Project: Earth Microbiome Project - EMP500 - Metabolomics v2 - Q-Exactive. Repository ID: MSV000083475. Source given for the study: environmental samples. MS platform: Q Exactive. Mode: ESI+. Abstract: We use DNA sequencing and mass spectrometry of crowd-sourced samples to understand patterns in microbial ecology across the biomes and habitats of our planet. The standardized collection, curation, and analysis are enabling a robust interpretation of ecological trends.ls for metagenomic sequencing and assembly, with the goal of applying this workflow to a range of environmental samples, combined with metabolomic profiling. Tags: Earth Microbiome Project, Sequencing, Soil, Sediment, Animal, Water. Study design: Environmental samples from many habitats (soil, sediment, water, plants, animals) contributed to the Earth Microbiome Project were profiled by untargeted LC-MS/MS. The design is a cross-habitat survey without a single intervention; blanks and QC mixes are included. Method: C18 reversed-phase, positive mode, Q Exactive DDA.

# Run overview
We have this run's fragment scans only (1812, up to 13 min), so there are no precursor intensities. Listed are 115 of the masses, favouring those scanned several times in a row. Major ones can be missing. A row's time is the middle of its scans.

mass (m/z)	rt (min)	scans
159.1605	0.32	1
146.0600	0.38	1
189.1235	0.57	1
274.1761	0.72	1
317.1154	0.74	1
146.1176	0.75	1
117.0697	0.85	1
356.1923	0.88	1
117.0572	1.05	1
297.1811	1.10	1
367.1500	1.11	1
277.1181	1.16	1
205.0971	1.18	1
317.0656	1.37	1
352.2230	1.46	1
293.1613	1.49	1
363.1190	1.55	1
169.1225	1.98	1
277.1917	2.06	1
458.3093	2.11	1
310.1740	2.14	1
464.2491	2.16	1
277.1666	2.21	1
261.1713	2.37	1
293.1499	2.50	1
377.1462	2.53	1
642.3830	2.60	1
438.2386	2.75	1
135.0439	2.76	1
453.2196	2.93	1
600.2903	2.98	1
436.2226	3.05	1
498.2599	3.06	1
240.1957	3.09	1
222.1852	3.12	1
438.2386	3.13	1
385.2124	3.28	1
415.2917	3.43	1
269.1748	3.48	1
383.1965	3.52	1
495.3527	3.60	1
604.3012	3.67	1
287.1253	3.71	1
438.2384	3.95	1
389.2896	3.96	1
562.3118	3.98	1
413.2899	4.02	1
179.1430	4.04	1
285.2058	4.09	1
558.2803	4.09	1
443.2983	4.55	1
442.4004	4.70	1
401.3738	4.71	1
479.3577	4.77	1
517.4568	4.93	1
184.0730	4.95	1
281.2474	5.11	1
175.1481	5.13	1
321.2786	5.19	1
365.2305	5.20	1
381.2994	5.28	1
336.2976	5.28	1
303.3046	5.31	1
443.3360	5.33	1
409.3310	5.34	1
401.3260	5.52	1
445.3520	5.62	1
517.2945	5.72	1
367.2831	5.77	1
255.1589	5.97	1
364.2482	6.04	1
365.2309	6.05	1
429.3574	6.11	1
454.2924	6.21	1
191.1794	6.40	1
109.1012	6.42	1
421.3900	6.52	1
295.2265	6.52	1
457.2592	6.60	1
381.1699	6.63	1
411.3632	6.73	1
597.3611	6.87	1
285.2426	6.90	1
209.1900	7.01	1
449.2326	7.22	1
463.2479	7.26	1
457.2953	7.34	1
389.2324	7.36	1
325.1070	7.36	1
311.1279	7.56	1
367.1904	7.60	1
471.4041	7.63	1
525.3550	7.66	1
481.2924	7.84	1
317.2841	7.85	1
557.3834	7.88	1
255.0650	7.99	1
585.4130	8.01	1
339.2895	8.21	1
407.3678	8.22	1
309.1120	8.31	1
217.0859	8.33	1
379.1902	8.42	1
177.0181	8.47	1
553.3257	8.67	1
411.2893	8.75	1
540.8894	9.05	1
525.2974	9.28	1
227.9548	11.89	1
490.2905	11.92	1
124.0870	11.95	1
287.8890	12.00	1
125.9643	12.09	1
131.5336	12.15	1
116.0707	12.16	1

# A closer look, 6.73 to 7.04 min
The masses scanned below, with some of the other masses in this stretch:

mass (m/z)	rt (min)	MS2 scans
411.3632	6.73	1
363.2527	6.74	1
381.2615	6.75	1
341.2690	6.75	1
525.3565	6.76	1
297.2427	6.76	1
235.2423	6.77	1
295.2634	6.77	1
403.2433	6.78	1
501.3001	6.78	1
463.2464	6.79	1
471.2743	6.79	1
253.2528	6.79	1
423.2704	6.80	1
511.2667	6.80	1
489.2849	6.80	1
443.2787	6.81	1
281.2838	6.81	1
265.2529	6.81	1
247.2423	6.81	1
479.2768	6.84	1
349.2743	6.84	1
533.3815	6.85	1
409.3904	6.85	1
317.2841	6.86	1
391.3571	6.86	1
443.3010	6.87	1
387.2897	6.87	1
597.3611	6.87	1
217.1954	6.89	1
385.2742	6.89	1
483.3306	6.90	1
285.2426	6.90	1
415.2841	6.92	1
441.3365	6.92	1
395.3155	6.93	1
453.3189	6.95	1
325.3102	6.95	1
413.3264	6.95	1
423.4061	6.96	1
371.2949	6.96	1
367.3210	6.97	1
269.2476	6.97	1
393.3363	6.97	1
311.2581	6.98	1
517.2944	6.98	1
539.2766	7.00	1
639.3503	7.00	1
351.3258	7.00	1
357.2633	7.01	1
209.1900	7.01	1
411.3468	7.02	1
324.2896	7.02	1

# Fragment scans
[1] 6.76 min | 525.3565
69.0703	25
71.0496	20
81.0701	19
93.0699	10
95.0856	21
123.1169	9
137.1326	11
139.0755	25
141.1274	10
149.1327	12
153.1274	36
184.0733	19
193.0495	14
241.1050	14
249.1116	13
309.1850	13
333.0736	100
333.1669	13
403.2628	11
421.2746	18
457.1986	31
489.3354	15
Best ion formula, uncertain: C33H49O5+. A better scan would help confirm this.
Annotated peaks: m/z 69.0703 C5H9+; m/z 71.0496 C4H7O+; m/z 81.0701 C6H9+; m/z 93.0699 C7H9+; m/z 95.0856 C7H11+; m/z 137.1326 C10H17+; m/z 139.0755 C8H11O2+; m/z 141.1274 C9H17O+; m/z 149.1327 C11H17+; m/z 153.1274 C10H17O+; m/z 193.0495 C10H9O4+; m/z 249.1116 C14H17O4+; m/z 309.1850 C21H25O2+; m/z 421.2746 C28H37O3+; m/z 489.3354 C33H45O3+

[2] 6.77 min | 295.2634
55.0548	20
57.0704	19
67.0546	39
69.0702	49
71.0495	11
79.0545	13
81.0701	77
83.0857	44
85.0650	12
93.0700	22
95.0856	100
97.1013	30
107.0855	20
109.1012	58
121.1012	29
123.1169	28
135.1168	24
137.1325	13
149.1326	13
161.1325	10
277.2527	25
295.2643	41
The ion is C19H35O2+. Class: Fatty Acyls.
Annotated peaks: m/z 55.0548 C4H7+; m/z 57.0704 C4H9+; m/z 67.0546 C5H7+; m/z 69.0702 C5H9+; m/z 71.0495 C4H7O+; m/z 79.0545 C6H7+; m/z 81.0701 C6H9+; m/z 83.0857 C6H11+; m/z 85.0650 C5H9O+; m/z 93.0700 C7H9+; m/z 95.0856 C7H11+; m/z 97.1013 C7H13+; m/z 107.0855 C8H11+; m/z 109.1012 C8H13+; m/z 137.1325 C10H17+; m/z 149.1326 C11H17+; m/z 161.1325 C12H17+; m/z 277.2527 C19H33O+; m/z 295.2643 precursor

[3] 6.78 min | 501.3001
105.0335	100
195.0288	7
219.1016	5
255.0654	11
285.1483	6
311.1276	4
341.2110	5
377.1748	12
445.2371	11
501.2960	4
The ion is C33H41O4+.
Annotated peaks: m/z 105.0335 C7H5O+; m/z 219.1016 C13H15O3+; m/z 255.0654 C15H11O4+; m/z 285.1483 C18H21O3+; m/z 311.1276 C19H19O4+; m/z 341.2110 C22H29O3+; m/z 377.1748 C24H25O4+; m/z 445.2371 C29H33O4+; m/z 501.2960 precursor

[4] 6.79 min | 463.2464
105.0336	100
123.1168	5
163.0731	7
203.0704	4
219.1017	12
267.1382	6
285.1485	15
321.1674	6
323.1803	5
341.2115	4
Candidate ion formulas, none certain: C21H39N2O7S+, score 0.08.

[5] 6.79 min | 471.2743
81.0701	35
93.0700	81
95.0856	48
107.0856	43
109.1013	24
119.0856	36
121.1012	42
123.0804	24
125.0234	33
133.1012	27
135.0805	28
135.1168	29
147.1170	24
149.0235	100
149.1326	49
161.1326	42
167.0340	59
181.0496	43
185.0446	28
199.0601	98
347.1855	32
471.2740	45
Best ion formula, uncertain: C28H39O6+.
Annotated peaks: m/z 81.0701 C6H9+; m/z 93.0700 C7H9+; m/z 95.0856 C7H11+; m/z 107.0856 C8H11+; m/z 109.1013 C8H13+; m/z 119.0856 C9H11+; m/z 123.0804 C8H11O+; m/z 125.0234 C6H5O3+; m/z 135.0805 C9H11O+; m/z 147.1170 C11H15+; m/z 149.0235 C8H5O3+; m/z 149.1326 C11H17+; m/z 161.1326 C12H17+; m/z 167.0340 C8H7O4+; m/z 181.0496 C9H9O4+; m/z 185.0446 C8H9O5+; m/z 199.0601 C9H11O5+; m/z 347.1855 C20H27O5+; m/z 471.2740 precursor

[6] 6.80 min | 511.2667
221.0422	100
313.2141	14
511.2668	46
The ion is C28H40NaO7+. This ion alone may not settle the call.
Annotated peaks: m/z 221.0422 C9H10NaO5+; m/z 313.2141 C19H30NaO2+; m/z 511.2668 precursor

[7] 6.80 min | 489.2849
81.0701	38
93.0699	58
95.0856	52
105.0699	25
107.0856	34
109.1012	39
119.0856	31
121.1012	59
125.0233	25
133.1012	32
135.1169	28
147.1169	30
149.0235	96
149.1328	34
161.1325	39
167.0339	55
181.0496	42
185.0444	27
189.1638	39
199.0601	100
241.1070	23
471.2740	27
The ion is C28H41O7+.
Annotated peaks: m/z 81.0701 C6H9+; m/z 93.0699 C7H9+; m/z 95.0856 C7H11+; m/z 105.0699 C8H9+; m/z 107.0856 C8H11+; m/z 109.1012 C8H13+; m/z 119.0856 C9H11+; m/z 125.0233 C6H5O3+; m/z 147.1169 C11H15+; m/z 149.0235 C8H5O3+; m/z 149.1328 C11H17+; m/z 161.1325 C12H17+; m/z 167.0339 C8H7O4+; m/z 181.0496 C9H9O4+; m/z 185.0444 C8H9O5+; m/z 189.1638 C14H21+; m/z 199.0601 C9H11O5+; m/z 241.1070 C12H17O5+; m/z 471.2740 C28H39O6+

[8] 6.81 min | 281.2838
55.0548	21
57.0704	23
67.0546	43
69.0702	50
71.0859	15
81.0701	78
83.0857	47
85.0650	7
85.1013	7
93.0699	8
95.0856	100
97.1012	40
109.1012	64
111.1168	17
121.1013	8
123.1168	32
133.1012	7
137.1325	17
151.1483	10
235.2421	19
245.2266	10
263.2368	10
The ion is C19H37O+.
Annotated peaks: m/z 55.0548 C4H7+; m/z 57.0704 C4H9+; m/z 67.0546 C5H7+; m/z 69.0702 C5H9+; m/z 71.0859 C5H11+; m/z 81.0701 C6H9+; m/z 83.0857 C6H11+; m/z 85.0650 C5H9O+; m/z 85.1013 C6H13+; m/z 93.0699 C7H9+; m/z 95.0856 C7H11+; m/z 97.1012 C7H13+; m/z 109.1012 C8H13+; m/z 111.1168 C8H15+; m/z 137.1325 C10H17+; m/z 151.1483 C11H19+; m/z 235.2421 C17H31+

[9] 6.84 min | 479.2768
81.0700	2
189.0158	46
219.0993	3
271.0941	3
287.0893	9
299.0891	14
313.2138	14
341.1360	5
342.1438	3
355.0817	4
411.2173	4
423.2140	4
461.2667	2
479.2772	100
The ion is C28H40NaO5+. This ion alone may not settle the call.
Annotated peaks: m/z 81.0700 C6H9+; m/z 189.0158 C8H6NaO4+; m/z 219.0993 C11H16NaO3+; m/z 271.0941 C14H16NaO4+; m/z 287.0893 C14H16NaO5+; m/z 299.0891 C15H16NaO5+; m/z 313.2138 C19H30NaO2+; m/z 341.1360 C18H22NaO5+; m/z 423.2140 C24H32NaO5+; m/z 461.2667 C28H38NaO4+; m/z 479.2772 precursor

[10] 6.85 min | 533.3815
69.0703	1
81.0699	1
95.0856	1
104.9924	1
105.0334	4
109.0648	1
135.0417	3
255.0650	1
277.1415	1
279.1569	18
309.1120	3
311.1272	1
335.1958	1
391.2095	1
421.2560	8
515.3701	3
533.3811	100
Best ion formula, uncertain: C30H54NaO6+.
Annotated peaks: m/z 69.0703 C5H9+; m/z 81.0699 C6H9+; m/z 95.0856 C7H11+; m/z 105.0334 C7H5O+; m/z 109.0648 C7H9O+; m/z 135.0417 C6H8NaO2+; m/z 277.1415 C14H22NaO4+; m/z 279.1569 C14H24NaO4+; m/z 391.2095 C20H32NaO6+; m/z 421.2560 C22H38NaO6+; m/z 515.3701 C30H52NaO5+; m/z 533.3811 precursor

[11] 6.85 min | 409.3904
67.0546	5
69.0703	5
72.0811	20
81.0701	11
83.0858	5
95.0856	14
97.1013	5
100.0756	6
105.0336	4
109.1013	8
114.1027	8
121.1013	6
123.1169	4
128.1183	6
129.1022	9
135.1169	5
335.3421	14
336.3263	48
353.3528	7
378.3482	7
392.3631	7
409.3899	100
Ion C24H49N4O+, likely [M+H]+ of C24H48N4O; structure open.
Annotated peaks: m/z 67.0546 C5H7+; m/z 69.0703 C5H9+; m/z 72.0811 C4H10N+; m/z 81.0701 C6H9+; m/z 83.0858 C6H11+; m/z 95.0856 C7H11+; m/z 97.1013 C7H13+; m/z 100.0756 C5H10NO+; m/z 105.0336 C7H5O+; m/z 109.1013 C8H13+; m/z 114.1027 C5H12N3+; m/z 128.1183 C6H14N3+; m/z 129.1022 C6H13N2O+; m/z 335.3421 C22H43N2+; m/z 336.3263 C22H42NO+; m/z 353.3528 C22H45N2O+; m/z 378.3482 C23H44N3O+; m/z 392.3631 C24H46N3O+; m/z 409.3899 precursor

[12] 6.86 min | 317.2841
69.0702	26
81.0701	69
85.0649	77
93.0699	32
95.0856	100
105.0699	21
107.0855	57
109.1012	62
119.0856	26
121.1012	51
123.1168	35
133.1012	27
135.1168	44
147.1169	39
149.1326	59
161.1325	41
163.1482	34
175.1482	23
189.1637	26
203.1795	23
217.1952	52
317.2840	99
The ion is C22H37O+.
Annotated peaks: m/z 69.0702 C5H9+; m/z 81.0701 C6H9+; m/z 85.0649 C5H9O+; m/z 93.0699 C7H9+; m/z 95.0856 C7H11+; m/z 105.0699 C8H9+; m/z 107.0855 C8H11+; m/z 109.1012 C8H13+; m/z 119.0856 C9H11+; m/z 147.1169 C11H15+; m/z 149.1326 C11H17+; m/z 161.1325 C12H17+; m/z 163.1482 C12H19+; m/z 175.1482 C13H19+; m/z 189.1637 C14H21+; m/z 203.1795 C15H23+; m/z 217.1952 C16H25+; m/z 317.2840 precursor

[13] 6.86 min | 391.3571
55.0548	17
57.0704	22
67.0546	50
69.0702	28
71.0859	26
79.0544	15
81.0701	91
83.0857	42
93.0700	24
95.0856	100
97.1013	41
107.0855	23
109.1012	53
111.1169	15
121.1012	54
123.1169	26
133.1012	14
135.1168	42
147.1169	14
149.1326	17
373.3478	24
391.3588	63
Ion C26H47O2+, likely [M+H]+ of C26H46O2; structure open. Class: Fatty Acyls.
Annotated peaks: m/z 55.0548 C4H7+; m/z 57.0704 C4H9+; m/z 67.0546 C5H7+; m/z 69.0702 C5H9+; m/z 71.0859 C5H11+; m/z 79.0544 C6H7+; m/z 81.0701 C6H9+; m/z 83.0857 C6H11+; m/z 93.0700 C7H9+; m/z 95.0856 C7H11+; m/z 97.1013 C7H13+; m/z 107.0855 C8H11+; m/z 109.1012 C8H13+; m/z 111.1169 C8H15+; m/z 147.1169 C11H15+; m/z 149.1326 C11H17+; m/z 391.3588 precursor

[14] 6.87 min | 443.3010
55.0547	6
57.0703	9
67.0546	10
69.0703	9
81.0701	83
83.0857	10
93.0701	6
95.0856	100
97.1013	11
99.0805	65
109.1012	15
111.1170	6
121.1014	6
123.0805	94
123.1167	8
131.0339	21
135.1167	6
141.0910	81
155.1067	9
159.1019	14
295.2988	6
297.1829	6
The ion is C24H43O7+.
Annotated peaks: m/z 55.0547 C4H7+; m/z 57.0703 C4H9+; m/z 67.0546 C5H7+; m/z 69.0703 C5H9+; m/z 81.0701 C6H9+; m/z 83.0857 C6H11+; m/z 93.0701 C7H9+; m/z 95.0856 C7H11+; m/z 97.1013 C7H13+; m/z 99.0805 C6H11O+; m/z 109.1012 C8H13+; m/z 111.1170 C8H15+; m/z 123.0805 C8H11O+; m/z 131.0339 C5H7O4+; m/z 141.0910 C8H13O2+; m/z 155.1067 C9H15O2+; m/z 159.1019 C8H15O3+; m/z 295.2988 C20H39O+

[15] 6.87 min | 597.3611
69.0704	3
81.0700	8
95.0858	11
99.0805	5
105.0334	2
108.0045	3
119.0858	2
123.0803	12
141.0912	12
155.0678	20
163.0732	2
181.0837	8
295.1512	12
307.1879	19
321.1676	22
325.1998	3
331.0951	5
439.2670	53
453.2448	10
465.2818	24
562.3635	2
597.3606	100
Low-mass fragments fit 141.0912 C8H13O2+, 123.0803 C8H11O+, 99.0805 C6H11O+, 95.0858 C7H11+, 81.0700 C6H9+, 69.0704 C5H9+.

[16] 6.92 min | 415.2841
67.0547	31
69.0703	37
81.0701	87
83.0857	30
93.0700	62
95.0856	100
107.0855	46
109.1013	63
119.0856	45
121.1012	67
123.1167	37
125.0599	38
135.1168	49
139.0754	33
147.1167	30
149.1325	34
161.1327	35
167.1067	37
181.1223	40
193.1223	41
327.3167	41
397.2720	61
Formula only (level 4): ion C26H39O4+; adduct uncertain.
Annotated peaks: m/z 67.0547 C5H7+; m/z 69.0703 C5H9+; m/z 81.0701 C6H9+; m/z 83.0857 C6H11+; m/z 93.0700 C7H9+; m/z 95.0856 C7H11+; m/z 107.0855 C8H11+; m/z 109.1013 C8H13+; m/z 119.0856 C9H11+; m/z 125.0599 C7H9O2+; m/z 139.0754 C8H11O2+; m/z 147.1167 C11H15+; m/z 149.1325 C11H17+; m/z 161.1327 C12H17+; m/z 167.1067 C10H15O2+; m/z 181.1223 C11H17O2+; m/z 193.1223 C12H17O2+

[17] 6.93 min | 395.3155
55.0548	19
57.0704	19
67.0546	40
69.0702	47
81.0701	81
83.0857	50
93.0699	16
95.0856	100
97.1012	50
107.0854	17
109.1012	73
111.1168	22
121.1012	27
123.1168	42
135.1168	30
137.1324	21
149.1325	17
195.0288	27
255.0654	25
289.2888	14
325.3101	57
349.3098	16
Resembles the [M+H-H2O]+ spectrum of MG 18:1 (m/z 339.2894); the precursor differs by +C3H4O. 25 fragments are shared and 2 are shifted. Ion formula C24H43O4+. The scaffold is a hypothesis.
Annotated peaks: m/z 55.0548 C4H7+; m/z 57.0704 C4H9+; m/z 67.0546 C5H7+; m/z 69.0702 C5H9+; m/z 81.0701 C6H9+; m/z 83.0857 C6H11+; m/z 93.0699 C7H9+; m/z 95.0856 C7H11+; m/z 97.1012 C7H13+; m/z 107.0854 C8H11+; m/z 109.1012 C8H13+; m/z 111.1168 C8H15+; m/z 137.1324 C10H17+; m/z 149.1325 C11H17+

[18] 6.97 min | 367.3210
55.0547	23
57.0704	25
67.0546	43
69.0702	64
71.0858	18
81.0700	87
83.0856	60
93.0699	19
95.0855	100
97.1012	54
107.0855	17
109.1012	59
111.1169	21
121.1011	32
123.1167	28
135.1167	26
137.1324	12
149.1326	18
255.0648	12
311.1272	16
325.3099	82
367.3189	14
The ion is C23H43O3+. Class: Glycerolipids.
Annotated peaks: m/z 55.0547 C4H7+; m/z 57.0704 C4H9+; m/z 67.0546 C5H7+; m/z 69.0702 C5H9+; m/z 71.0858 C5H11+; m/z 81.0700 C6H9+; m/z 83.0856 C6H11+; m/z 93.0699 C7H9+; m/z 95.0855 C7H11+; m/z 97.1012 C7H13+; m/z 107.0855 C8H11+; m/z 109.1012 C8H13+; m/z 111.1169 C8H15+; m/z 137.1324 C10H17+; m/z 149.1326 C11H17+; m/z 325.3099 C21H41O2+; m/z 367.3189 precursor

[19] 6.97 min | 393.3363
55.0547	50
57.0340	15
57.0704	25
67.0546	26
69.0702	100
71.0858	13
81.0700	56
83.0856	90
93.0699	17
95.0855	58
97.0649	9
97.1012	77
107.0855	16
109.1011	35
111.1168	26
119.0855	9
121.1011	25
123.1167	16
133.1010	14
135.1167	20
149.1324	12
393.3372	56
The ion is C25H45O3+. Class: Glycerolipids.
Annotated peaks: m/z 55.0547 C4H7+; m/z 57.0340 C3H5O+; m/z 57.0704 C4H9+; m/z 67.0546 C5H7+; m/z 69.0702 C5H9+; m/z 71.0858 C5H11+; m/z 81.0700 C6H9+; m/z 83.0856 C6H11+; m/z 93.0699 C7H9+; m/z 95.0855 C7H11+; m/z 97.0649 C6H9O+; m/z 97.1012 C7H13+; m/z 107.0855 C8H11+; m/z 109.1011 C8H13+; m/z 111.1168 C8H15+; m/z 119.0855 C9H11+; m/z 149.1324 C11H17+; m/z 393.3372 precursor

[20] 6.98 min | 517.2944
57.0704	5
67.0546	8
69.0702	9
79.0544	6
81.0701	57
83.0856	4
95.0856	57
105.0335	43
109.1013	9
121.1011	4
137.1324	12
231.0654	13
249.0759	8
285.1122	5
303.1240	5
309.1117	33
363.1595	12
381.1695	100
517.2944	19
Ion C33H41O5+, likely [M+H]+ of C33H40O5; structure open.
Annotated peaks: m/z 57.0704 C4H9+; m/z 67.0546 C5H7+; m/z 69.0702 C5H9+; m/z 79.0544 C6H7+; m/z 81.0701 C6H9+; m/z 83.0856 C6H11+; m/z 95.0856 C7H11+; m/z 105.0335 C7H5O+; m/z 109.1013 C8H13+; m/z 137.1324 C10H17+; m/z 231.0654 C13H11O4+; m/z 249.0759 C13H13O5+; m/z 285.1122 C17H17O4+; m/z 309.1117 C19H17O4+; m/z 363.1595 C23H23O4+; m/z 381.1695 C23H25O5+; m/z 517.2944 precursor

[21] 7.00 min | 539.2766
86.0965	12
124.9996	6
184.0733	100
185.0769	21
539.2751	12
Appears at about the same time as scan 20, and together they fit one molecule, C33H40O5, as [M+H]+ there and [M+Na]+ here. Without that clue: Candidate ion formulas, none certain: C30H39N2O7+, score 0.15. Low-mass fragments fit 86.0965 C5H12N+.

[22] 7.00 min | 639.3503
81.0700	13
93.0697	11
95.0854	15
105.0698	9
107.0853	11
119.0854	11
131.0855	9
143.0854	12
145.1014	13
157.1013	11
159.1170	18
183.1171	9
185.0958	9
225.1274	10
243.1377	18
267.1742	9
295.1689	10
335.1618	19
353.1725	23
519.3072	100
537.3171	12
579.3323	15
Ion C35H52NaO9+, likely [M+Na]+ of C35H52O9; structure open. Class: Prenol lipids.
Annotated peaks: m/z 81.0700 C6H9+; m/z 93.0697 C7H9+; m/z 95.0854 C7H11+; m/z 105.0698 C8H9+; m/z 107.0853 C8H11+; m/z 119.0854 C9H11+; m/z 131.0855 C10H11+; m/z 143.0854 C11H11+; m/z 145.1014 C11H13+; m/z 157.1013 C12H13+; m/z 159.1170 C12H15+; m/z 183.1171 C14H15+; m/z 185.0958 C13H13O+; m/z 225.1274 C16H17O+; m/z 243.1377 C16H19O2+; m/z 267.1742 C19H23O+; m/z 295.1689 C20H23O2+; m/z 335.1618 C20H24NaO3+; m/z 353.1725 C20H26NaO4+; m/z 519.3072 C31H44NaO5+; m/z 537.3171 C31H46NaO6+; m/z 579.3323 C35H47O7+

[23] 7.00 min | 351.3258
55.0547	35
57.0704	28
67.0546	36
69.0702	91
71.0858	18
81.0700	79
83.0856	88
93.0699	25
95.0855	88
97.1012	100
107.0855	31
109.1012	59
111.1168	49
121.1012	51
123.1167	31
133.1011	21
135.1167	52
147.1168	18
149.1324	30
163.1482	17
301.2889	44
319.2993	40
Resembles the [M+H-H2O]+ spectrum of FA 18:1;O methyl ester (m/z 295.2632); the precursor differs by +C4H8. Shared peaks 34, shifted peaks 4. Ion formula C23H43O2+. Likely change: C4H8 more (longer chain). The formula is firmer than the structure.
Annotated peaks: m/z 55.0547 C4H7+; m/z 57.0704 C4H9+; m/z 67.0546 C5H7+; m/z 69.0702 C5H9+; m/z 71.0858 C5H11+; m/z 81.0700 C6H9+; m/z 83.0856 C6H11+; m/z 93.0699 C7H9+; m/z 95.0855 C7H11+; m/z 97.1012 C7H13+; m/z 107.0855 C8H11+; m/z 109.1012 C8H13+; m/z 111.1168 C8H15+; m/z 147.1168 C11H15+; m/z 149.1324 C11H17+; m/z 163.1482 C12H19+; m/z 301.2889 C22H37+; m/z 319.2993 C22H39O+

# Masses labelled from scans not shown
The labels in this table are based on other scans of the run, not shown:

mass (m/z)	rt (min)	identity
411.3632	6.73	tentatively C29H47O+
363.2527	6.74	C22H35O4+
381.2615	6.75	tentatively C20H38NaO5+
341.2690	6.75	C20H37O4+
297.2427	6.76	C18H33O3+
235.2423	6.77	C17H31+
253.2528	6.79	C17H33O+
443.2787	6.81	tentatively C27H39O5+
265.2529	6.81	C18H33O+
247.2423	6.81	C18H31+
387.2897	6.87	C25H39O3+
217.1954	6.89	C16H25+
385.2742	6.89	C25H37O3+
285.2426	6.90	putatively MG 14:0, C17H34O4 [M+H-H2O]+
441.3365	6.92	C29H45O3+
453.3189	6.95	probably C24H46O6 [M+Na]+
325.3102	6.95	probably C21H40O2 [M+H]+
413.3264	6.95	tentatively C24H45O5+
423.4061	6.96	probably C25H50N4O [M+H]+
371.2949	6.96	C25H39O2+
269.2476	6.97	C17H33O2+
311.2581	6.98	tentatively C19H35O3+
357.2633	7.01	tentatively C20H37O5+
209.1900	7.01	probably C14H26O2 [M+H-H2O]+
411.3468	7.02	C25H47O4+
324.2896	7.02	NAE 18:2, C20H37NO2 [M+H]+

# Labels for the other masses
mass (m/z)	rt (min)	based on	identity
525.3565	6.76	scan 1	tentatively C33H49O5+
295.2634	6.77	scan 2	C19H35O2+
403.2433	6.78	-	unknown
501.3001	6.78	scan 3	C33H41O4+
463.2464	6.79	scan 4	unknown
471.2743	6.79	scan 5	tentatively C28H39O6+
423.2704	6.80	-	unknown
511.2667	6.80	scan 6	probably C28H40NaO7+
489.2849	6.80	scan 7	C28H41O7+
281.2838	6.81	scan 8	C19H37O+
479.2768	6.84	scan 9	probably C28H40NaO5+
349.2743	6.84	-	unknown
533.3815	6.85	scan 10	tentatively C30H54NaO6+
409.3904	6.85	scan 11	probably C24H48N4O [M+H]+
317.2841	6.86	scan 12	C22H37O+
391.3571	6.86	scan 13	probably C26H46O2 [M+H]+
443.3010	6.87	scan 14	C24H43O7+
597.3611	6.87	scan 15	unknown
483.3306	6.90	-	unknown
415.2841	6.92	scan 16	C26H39O4+
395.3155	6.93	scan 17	C24H43O4+
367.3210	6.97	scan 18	C23H43O3+
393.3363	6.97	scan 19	C25H45O3+
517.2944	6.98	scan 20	probably C33H40O5 [M+H]+
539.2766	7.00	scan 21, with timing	probably [M+Na]+ of the molecule that gives 517.2944 (C33H40O5)
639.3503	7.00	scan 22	probably C35H52O9 [M+Na]+
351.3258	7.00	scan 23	C23H43O2+

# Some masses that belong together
- At 6.98 min, 2 masses probably come from one molecule, C33H40O5: 517.2944 [M+H]+ and 539.2766 [M+Na]+.